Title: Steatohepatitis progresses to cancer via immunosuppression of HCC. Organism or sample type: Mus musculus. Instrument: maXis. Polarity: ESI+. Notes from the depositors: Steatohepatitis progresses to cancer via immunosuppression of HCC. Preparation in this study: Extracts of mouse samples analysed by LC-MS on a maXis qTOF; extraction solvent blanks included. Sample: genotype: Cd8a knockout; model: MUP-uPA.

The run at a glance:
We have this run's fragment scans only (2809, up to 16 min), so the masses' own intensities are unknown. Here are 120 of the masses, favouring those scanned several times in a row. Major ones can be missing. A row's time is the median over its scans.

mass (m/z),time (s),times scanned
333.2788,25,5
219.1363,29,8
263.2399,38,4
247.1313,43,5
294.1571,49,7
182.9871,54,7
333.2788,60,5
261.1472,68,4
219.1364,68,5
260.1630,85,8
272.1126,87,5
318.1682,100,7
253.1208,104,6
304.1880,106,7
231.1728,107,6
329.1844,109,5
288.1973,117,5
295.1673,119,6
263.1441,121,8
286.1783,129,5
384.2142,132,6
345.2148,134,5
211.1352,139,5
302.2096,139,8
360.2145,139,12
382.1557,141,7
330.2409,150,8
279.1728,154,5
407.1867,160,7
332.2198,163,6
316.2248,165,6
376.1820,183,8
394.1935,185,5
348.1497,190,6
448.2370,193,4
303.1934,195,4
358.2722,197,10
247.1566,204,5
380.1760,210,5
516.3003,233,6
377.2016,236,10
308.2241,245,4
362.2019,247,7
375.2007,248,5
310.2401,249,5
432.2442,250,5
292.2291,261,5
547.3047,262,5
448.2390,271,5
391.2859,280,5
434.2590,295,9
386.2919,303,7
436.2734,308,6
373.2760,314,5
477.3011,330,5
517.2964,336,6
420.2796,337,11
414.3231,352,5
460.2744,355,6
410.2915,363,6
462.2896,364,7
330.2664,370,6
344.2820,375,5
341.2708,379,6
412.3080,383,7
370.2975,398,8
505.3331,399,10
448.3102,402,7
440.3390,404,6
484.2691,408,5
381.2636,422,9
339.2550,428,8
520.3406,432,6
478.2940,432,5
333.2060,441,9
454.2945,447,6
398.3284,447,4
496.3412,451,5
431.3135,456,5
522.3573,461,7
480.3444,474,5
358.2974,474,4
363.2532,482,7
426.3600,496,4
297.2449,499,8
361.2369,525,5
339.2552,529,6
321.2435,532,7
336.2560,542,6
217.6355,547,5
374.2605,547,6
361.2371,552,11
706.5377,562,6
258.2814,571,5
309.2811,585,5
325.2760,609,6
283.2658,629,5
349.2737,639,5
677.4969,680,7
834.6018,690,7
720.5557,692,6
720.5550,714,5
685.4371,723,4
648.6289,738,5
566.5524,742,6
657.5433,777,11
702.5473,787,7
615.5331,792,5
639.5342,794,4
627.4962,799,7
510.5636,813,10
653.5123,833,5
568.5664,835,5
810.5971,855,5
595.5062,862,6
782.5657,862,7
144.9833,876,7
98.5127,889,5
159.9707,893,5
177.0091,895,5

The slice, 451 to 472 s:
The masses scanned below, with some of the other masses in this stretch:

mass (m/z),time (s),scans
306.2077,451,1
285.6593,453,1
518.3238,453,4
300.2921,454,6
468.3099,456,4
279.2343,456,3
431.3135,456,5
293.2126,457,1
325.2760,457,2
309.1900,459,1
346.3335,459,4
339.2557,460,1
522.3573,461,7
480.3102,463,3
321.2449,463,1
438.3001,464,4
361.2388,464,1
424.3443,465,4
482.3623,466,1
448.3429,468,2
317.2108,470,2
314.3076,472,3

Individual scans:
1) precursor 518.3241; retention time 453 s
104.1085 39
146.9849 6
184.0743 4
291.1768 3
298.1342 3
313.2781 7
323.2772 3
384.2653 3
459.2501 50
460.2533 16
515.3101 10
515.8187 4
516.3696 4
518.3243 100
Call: Tentatively the lipid LPC 16:0 (C24H50NO7P, [M+Na]+). Estimated probability 0.63.
Assigned peaks:
  104.1085 = C5H14NO+
  146.9849 = C4H4O4P+
  291.1768 = C14H28O4P+
  459.2501 = C21H41NaO7P+ (C3H9N lost)
  518.3243 = C24H50NNaO7P+ precursor

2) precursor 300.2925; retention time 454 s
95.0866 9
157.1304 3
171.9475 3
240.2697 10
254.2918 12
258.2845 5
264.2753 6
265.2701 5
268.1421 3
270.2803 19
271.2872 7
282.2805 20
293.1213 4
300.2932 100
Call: Composition C18H38NO2+; not identified further.

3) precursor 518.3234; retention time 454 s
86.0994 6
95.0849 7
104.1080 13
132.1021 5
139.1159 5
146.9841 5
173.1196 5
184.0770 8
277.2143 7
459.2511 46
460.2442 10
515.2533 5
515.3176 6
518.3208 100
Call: Likely the lipid LPC 16:0 (C24H50NO7P, [M+Na]+). Estimated probability 0.89.
Assigned peaks:
  104.1080 = C5H14NO+
  132.1021 = C6H14NO2+
  173.1196 = C9H17O3+
  184.0770 = C12H10NO+
  277.2143 = C16H30NaO2+
  459.2511 = C21H41NaO7P+ (C3H9N lost)
  460.2442 = C20H40NNaO7P+ (C4H10 lost)
  518.3208 = C24H50NNaO7P+ precursor

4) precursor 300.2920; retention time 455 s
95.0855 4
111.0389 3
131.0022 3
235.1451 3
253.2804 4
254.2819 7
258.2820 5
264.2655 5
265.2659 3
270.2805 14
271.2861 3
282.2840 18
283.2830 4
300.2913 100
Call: Best ion formula, uncertain: C18H38NO2+.

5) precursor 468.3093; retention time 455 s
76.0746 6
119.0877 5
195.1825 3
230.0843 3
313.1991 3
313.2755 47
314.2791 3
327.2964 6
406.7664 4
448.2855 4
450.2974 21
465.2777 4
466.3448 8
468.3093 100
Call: Composition C22H47NO7P+; not identified further. This scan alone may not settle the call. Estimated probability 0.91.
Assigned peaks:
  76.0746 = C3H10NO+
  119.0877 = C9H11+
  313.2755 = C19H37O3+ (C3H10NO4P lost)
  450.2974 = C22H45NO6P+ (H2O lost)
  468.3093 = C22H47NO7P+ precursor

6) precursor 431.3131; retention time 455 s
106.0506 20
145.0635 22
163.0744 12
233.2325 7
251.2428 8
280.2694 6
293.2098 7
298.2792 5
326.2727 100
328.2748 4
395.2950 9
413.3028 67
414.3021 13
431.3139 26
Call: Ion C22H43N2O6+, likely [M+H]+ of C22H42N2O6; structure open. Estimated probability 0.97. Class: Carboxylic acids and derivatives.
Ranked candidates for C22H42N2O6 [M+H]+:
  N-3-hydroxy-13-methyl-hexadecanoyl glycyl-serine, CC(C)CCCCCCCCCCCC(O)CC(=O)NCC(=O)NC(CO)C(=O)O 0.46
  CCCCCCCCCCCCCCC(O)CC(=O)NCC(=O)NC(CO)C(=O)O (in silico) 0.04
  other 0.50
Assigned peaks:
  106.0506 = C3H8NO3+
  145.0635 = C5H9N2O3+
  293.2098 = C13H29N2O5+ (C9H14O lost)
  298.2792 = C18H36NO2+ (C4H7NO4 lost)
  326.2727 = C19H36NO3+ (C3H7NO3 lost)
  395.2950 = C22H39N2O4+ (2 H2O lost)
  413.3028 = C22H41N2O5+ (H2O lost)
  431.3139 = C22H43N2O6+ precursor

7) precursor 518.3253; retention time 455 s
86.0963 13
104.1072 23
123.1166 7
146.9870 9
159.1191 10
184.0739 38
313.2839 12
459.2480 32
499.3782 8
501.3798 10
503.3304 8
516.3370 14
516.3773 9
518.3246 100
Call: Best ion formula, uncertain: C24H50NNaO7P+. Estimated probability 0.58.
Assigned peaks:
  86.0963 = C5H12N+
  104.1072 = C5H14NO+
  159.1191 = C12H15+
  459.2480 = C21H41NaO7P+ (C3H9N lost)
  518.3246 = C24H50NNaO7P+ precursor

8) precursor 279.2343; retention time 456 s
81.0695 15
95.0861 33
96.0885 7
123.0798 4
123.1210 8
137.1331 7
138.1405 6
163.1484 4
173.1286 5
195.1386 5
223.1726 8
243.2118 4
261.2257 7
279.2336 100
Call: Composition C18H31O2+; not identified further. Estimated probability 0.92.
Assigned peaks:
  81.0695 = C6H9+ (C12H22O2 lost)
  95.0861 = C7H11+ (C11H20O2 lost)
  123.0798 = C8H11O+ (C10H20O lost)
  137.1331 = C10H17+ (C8H14O2 lost)
  163.1484 = C12H19+ (C6H12O2 lost)
  195.1386 = C12H19O2+ (C6H12 lost)
  223.1726 = C14H23O2+ (C4H8 lost)
  243.2118 = C18H27+ (2 H2O lost)
  261.2257 = C18H29O+ (H2O lost)
  279.2336 = C18H31O2+ precursor

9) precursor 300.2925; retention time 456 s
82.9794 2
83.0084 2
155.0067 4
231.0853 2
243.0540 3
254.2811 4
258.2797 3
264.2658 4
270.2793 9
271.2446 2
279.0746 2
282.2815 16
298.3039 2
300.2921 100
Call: Best ion formula, uncertain: C18H38NO2+.

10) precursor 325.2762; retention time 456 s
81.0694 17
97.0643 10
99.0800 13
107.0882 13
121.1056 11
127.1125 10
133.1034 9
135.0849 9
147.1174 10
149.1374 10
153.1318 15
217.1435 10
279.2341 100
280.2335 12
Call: Best ion formula, uncertain: C20H37O3+. Estimated probability 0.57.
Assigned peaks:
  81.0694 = C6H9+
  97.0643 = C6H9O+
  99.0800 = C6H11O+
  127.1125 = C8H15O+ (C12H22O2 lost)
  133.1034 = C10H13+
  147.1174 = C11H15+
  279.2341 = C18H31O2+ (C2H6O lost)

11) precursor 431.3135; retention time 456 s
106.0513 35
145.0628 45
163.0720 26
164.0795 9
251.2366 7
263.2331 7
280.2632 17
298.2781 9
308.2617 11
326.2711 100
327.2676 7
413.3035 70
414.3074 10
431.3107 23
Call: Ion C22H43N2O6+, likely [M+H]+ of C22H42N2O6; structure open. Estimated probability 0.95.
Ranked candidates for C22H42N2O6 [M+H]+:
  N-3-hydroxy-13-methyl-hexadecanoyl glycyl-serine, CC(C)CCCCCCCCCCCC(O)CC(=O)NCC(=O)NC(CO)C(=O)O 0.46
  CCCCCCCCCCCCCCC(O)CC(=O)NCC(=O)NC(CO)C(=O)O (in silico) 0.04
  other 0.50
Assigned peaks:
  106.0513 = C3H8NO3+
  145.0628 = C5H9N2O3+
  163.0720 = C5H11N2O4+
  251.2366 = C17H31O+ (C5H12N2O5 lost)
  263.2331 = C13H31N2O3+ (C9H12O3 lost)
  280.2632 = C18H34NO+ (C4H9NO5 lost)
  298.2781 = C18H36NO2+ (C4H7NO4 lost)
  308.2617 = C19H34NO2+ (C3H9NO4 lost)
  326.2711 = C19H36NO3+ (C3H7NO3 lost)
  327.2676 = C18H35N2O3+ (C4H8O3 lost)
  413.3035 = C22H41N2O5+ (H2O lost)
  431.3107 = C22H43N2O6+ precursor

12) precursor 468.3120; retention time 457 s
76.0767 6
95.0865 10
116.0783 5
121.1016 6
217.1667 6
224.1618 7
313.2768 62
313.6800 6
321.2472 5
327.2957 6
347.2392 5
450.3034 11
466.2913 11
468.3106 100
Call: Best ion formula, uncertain: C22H47NO7P+. This scan alone may not settle the call. Estimated probability 0.82.
Assigned peaks:
  76.0767 = C3H10NO+
  95.0865 = C7H11+
  121.1016 = C9H13+
  313.2768 = C19H37O3+ (C3H10NO4P lost)
  321.2472 = C20H33O3+
  347.2392 = C18H36O4P+ (C4H11NO3 lost)
  450.3034 = C22H45NO6P+ (H2O lost)
  468.3106 = C22H47NO7P+ precursor

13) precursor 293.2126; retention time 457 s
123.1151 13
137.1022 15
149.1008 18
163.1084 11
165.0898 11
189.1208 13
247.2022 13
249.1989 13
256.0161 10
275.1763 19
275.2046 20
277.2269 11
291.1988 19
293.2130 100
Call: Best ion formula, uncertain: C18H29O3+. May be an in-source fragment. Much of the strong signal is not assigned to this ion.

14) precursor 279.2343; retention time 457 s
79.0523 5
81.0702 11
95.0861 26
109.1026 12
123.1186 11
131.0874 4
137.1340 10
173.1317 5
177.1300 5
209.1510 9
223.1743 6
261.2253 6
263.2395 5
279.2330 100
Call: Best ion formula, uncertain: C18H31O2+. This scan alone may not settle the call. Estimated probability 0.76.
Assigned peaks:
  81.0702 = C6H9+ (C12H22O2 lost)
  95.0861 = C7H11+ (C11H20O2 lost)
  109.1026 = C8H13+ (C10H18O2 lost)
  123.1186 = C9H15+ (C9H16O2 lost)
  131.0874 = C10H11+
  137.1340 = C10H17+ (C8H14O2 lost)
  177.1300 = C12H17O+ (C6H14O lost)
  261.2253 = C18H29O+ (H2O lost)
  279.2330 = C18H31O2+ precursor

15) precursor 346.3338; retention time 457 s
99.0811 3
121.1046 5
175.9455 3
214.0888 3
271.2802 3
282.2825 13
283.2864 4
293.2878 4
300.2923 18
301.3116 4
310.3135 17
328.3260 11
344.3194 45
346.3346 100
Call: Ion C20H44NO3+, likely [M+H]+ of C20H43NO3; structure open. Estimated probability 0.92.
Assigned peaks:
  99.0811 = C6H11O+
  282.2825 = C18H36NO+
  293.2878 = C20H37O+ (2 H2O + NH3 lost)
  300.2923 = C18H38NO2+ (C2H6O lost)
  301.3116 = C19H41O2+ (CH3NO lost)
  310.3135 = C20H40NO+ (2 H2O lost)
  328.3260 = C20H42NO2+ (H2O lost)
  346.3346 = C20H44NO3+ precursor

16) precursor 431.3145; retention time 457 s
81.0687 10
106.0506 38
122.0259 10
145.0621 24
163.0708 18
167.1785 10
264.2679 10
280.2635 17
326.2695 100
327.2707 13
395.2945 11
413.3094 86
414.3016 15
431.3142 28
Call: Best ion formula, uncertain: C27H43O4+. This scan alone may not settle the call. Much of the strong signal is not assigned to this ion.

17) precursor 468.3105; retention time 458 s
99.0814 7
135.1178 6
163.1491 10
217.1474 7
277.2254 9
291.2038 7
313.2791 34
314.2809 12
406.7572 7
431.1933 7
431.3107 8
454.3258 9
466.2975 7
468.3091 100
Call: Best ion formula, uncertain: C22H47NO7P+. This scan alone may not settle the call.

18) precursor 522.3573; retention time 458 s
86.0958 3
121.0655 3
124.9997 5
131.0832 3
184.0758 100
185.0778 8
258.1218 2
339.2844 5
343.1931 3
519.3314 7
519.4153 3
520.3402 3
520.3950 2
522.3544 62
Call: Composition C26H53NO7P+; not identified further. Estimated probability 1.00.
Assigned peaks:
  124.9997 = C2H6O4P+
  522.3544 = C26H53NO7P+ precursor

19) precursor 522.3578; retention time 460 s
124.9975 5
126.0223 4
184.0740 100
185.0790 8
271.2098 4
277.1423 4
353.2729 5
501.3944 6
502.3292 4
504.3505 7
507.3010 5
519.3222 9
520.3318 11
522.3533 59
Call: Composition C26H53NO7P+; not identified further. Estimated probability 0.96.
Assigned peaks:
  184.0740 = C5H15NO4P+
  277.1423 = C16H21O4+
  353.2729 = C21H37O4+
  504.3505 = C26H51NO6P+ (H2O lost)
  522.3533 = C26H53NO7P+ precursor

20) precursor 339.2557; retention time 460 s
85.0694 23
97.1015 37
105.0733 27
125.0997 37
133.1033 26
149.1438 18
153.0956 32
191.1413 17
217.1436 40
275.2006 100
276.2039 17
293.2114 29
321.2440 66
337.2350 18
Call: Best ion formula, uncertain: C20H35O4+.

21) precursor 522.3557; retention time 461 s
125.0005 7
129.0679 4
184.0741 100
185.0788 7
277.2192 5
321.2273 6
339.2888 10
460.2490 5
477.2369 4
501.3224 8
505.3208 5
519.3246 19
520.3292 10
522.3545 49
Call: Composition C26H53NO7P+; not identified further. Estimated probability 0.98.
Assigned peaks:
  125.0005 = C2H6O4P+
  184.0741 = C5H15NO4P+
  277.2192 = C18H29O2+
  339.2888 = C21H39O3+ (C5H14NO4P lost)
  522.3545 = C26H53NO7P+ precursor

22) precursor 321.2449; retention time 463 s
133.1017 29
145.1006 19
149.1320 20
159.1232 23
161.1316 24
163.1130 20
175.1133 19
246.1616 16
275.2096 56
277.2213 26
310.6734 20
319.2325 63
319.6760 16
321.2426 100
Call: Best ion formula, uncertain: C20H33O3+. This scan alone may not settle the call.

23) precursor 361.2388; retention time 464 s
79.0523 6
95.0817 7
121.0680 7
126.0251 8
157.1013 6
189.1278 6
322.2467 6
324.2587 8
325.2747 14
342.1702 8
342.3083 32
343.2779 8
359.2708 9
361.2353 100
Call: Best ion formula, uncertain: C20H34NaO4+. Another ion of the same compound would help confirm this.

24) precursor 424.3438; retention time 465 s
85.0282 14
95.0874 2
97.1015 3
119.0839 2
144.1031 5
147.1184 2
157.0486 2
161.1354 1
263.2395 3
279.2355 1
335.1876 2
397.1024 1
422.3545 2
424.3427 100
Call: Best ion formula, uncertain: C25H46NO4+. Estimated probability 0.83. Class: Fatty Acyls.
Assigned peaks:
  85.0282 = C4H5O2+
  95.0874 = C7H11+
  97.1015 = C7H13+
  144.1031 = C7H14NO2+
  147.1184 = C11H15+
  161.1354 = C12H17+
  263.2395 = C18H31O+ (C7H15NO3 lost)
  279.2355 = C18H31O2+ (C7H15NO2 lost)
  424.3427 = C25H46NO4+ precursor

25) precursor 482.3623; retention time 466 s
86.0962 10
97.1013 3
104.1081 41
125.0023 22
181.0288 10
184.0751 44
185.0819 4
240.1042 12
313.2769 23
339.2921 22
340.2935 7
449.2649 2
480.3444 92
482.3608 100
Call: Likely the lipid LPC O-16:0 (C24H52NO6P, [M+H]+). Estimated probability 0.72.
Assigned peaks:
  86.0962 = C5H12N+
  104.1081 = C5H14NO+
  125.0023 = C2H6O4P+
  313.2769 = C19H37O3+
  339.2921 = C21H39O3+
  482.3608 = C24H53NO6P+ precursor

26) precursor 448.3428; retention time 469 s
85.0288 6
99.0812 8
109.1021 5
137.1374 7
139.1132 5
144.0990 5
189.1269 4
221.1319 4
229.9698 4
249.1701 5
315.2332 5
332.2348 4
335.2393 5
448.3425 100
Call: Best ion formula, uncertain: C27H46NO4+. This scan alone may not settle the call. Estimated probability 0.79.
Assigned peaks:
  85.0288 = C4H5O2+
  99.0812 = C6H11O+
  109.1021 = C8H13+
  139.1132 = C9H15O+
  189.1269 = C13H17O+
  221.1319 = C17H17+
  315.2332 = C21H31O2+ (C6H15NO2 lost)
  335.2393 = C24H31O+
  448.3425 = C27H46NO4+ precursor

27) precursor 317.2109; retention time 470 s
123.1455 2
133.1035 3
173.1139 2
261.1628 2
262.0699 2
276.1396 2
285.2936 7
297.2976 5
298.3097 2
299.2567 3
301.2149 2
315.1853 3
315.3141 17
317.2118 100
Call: Best ion formula, uncertain: C20H29O3+. This scan alone may not settle the call.

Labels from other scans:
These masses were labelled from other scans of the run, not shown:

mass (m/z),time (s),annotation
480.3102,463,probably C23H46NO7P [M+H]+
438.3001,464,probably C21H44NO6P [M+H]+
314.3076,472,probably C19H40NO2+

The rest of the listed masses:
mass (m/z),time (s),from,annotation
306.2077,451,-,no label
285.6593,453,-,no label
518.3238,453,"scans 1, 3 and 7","likely LPC 16:0, C24H50NO7P [M+Na]+"
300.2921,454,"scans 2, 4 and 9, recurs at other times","probably C18H38NO2+ (perhaps background, or a peak's tail)"
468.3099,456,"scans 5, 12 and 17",probably C22H47NO7P+
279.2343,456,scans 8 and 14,C18H31O2+
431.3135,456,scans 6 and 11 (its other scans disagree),probably C22H42N2O6 [M+H]+
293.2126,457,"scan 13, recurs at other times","tentatively C18H29O3+ (the spectrum may be mixed) (perhaps background, or a peak's tail)"
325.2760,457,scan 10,tentatively C20H37O3+
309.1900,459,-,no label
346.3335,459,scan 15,probably C20H43NO3 [M+H]+
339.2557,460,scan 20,tentatively C20H35O4+
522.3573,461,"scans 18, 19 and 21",C26H53NO7P+
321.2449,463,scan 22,tentatively C20H33O3+
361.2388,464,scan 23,tentatively C20H34NaO4+
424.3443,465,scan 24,tentatively C25H46NO4+
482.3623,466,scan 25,"likely LPC O-16:0, C24H52NO6P [M+H]+"
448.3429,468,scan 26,tentatively C27H46NO4+
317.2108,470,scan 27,tentatively C20H29O3+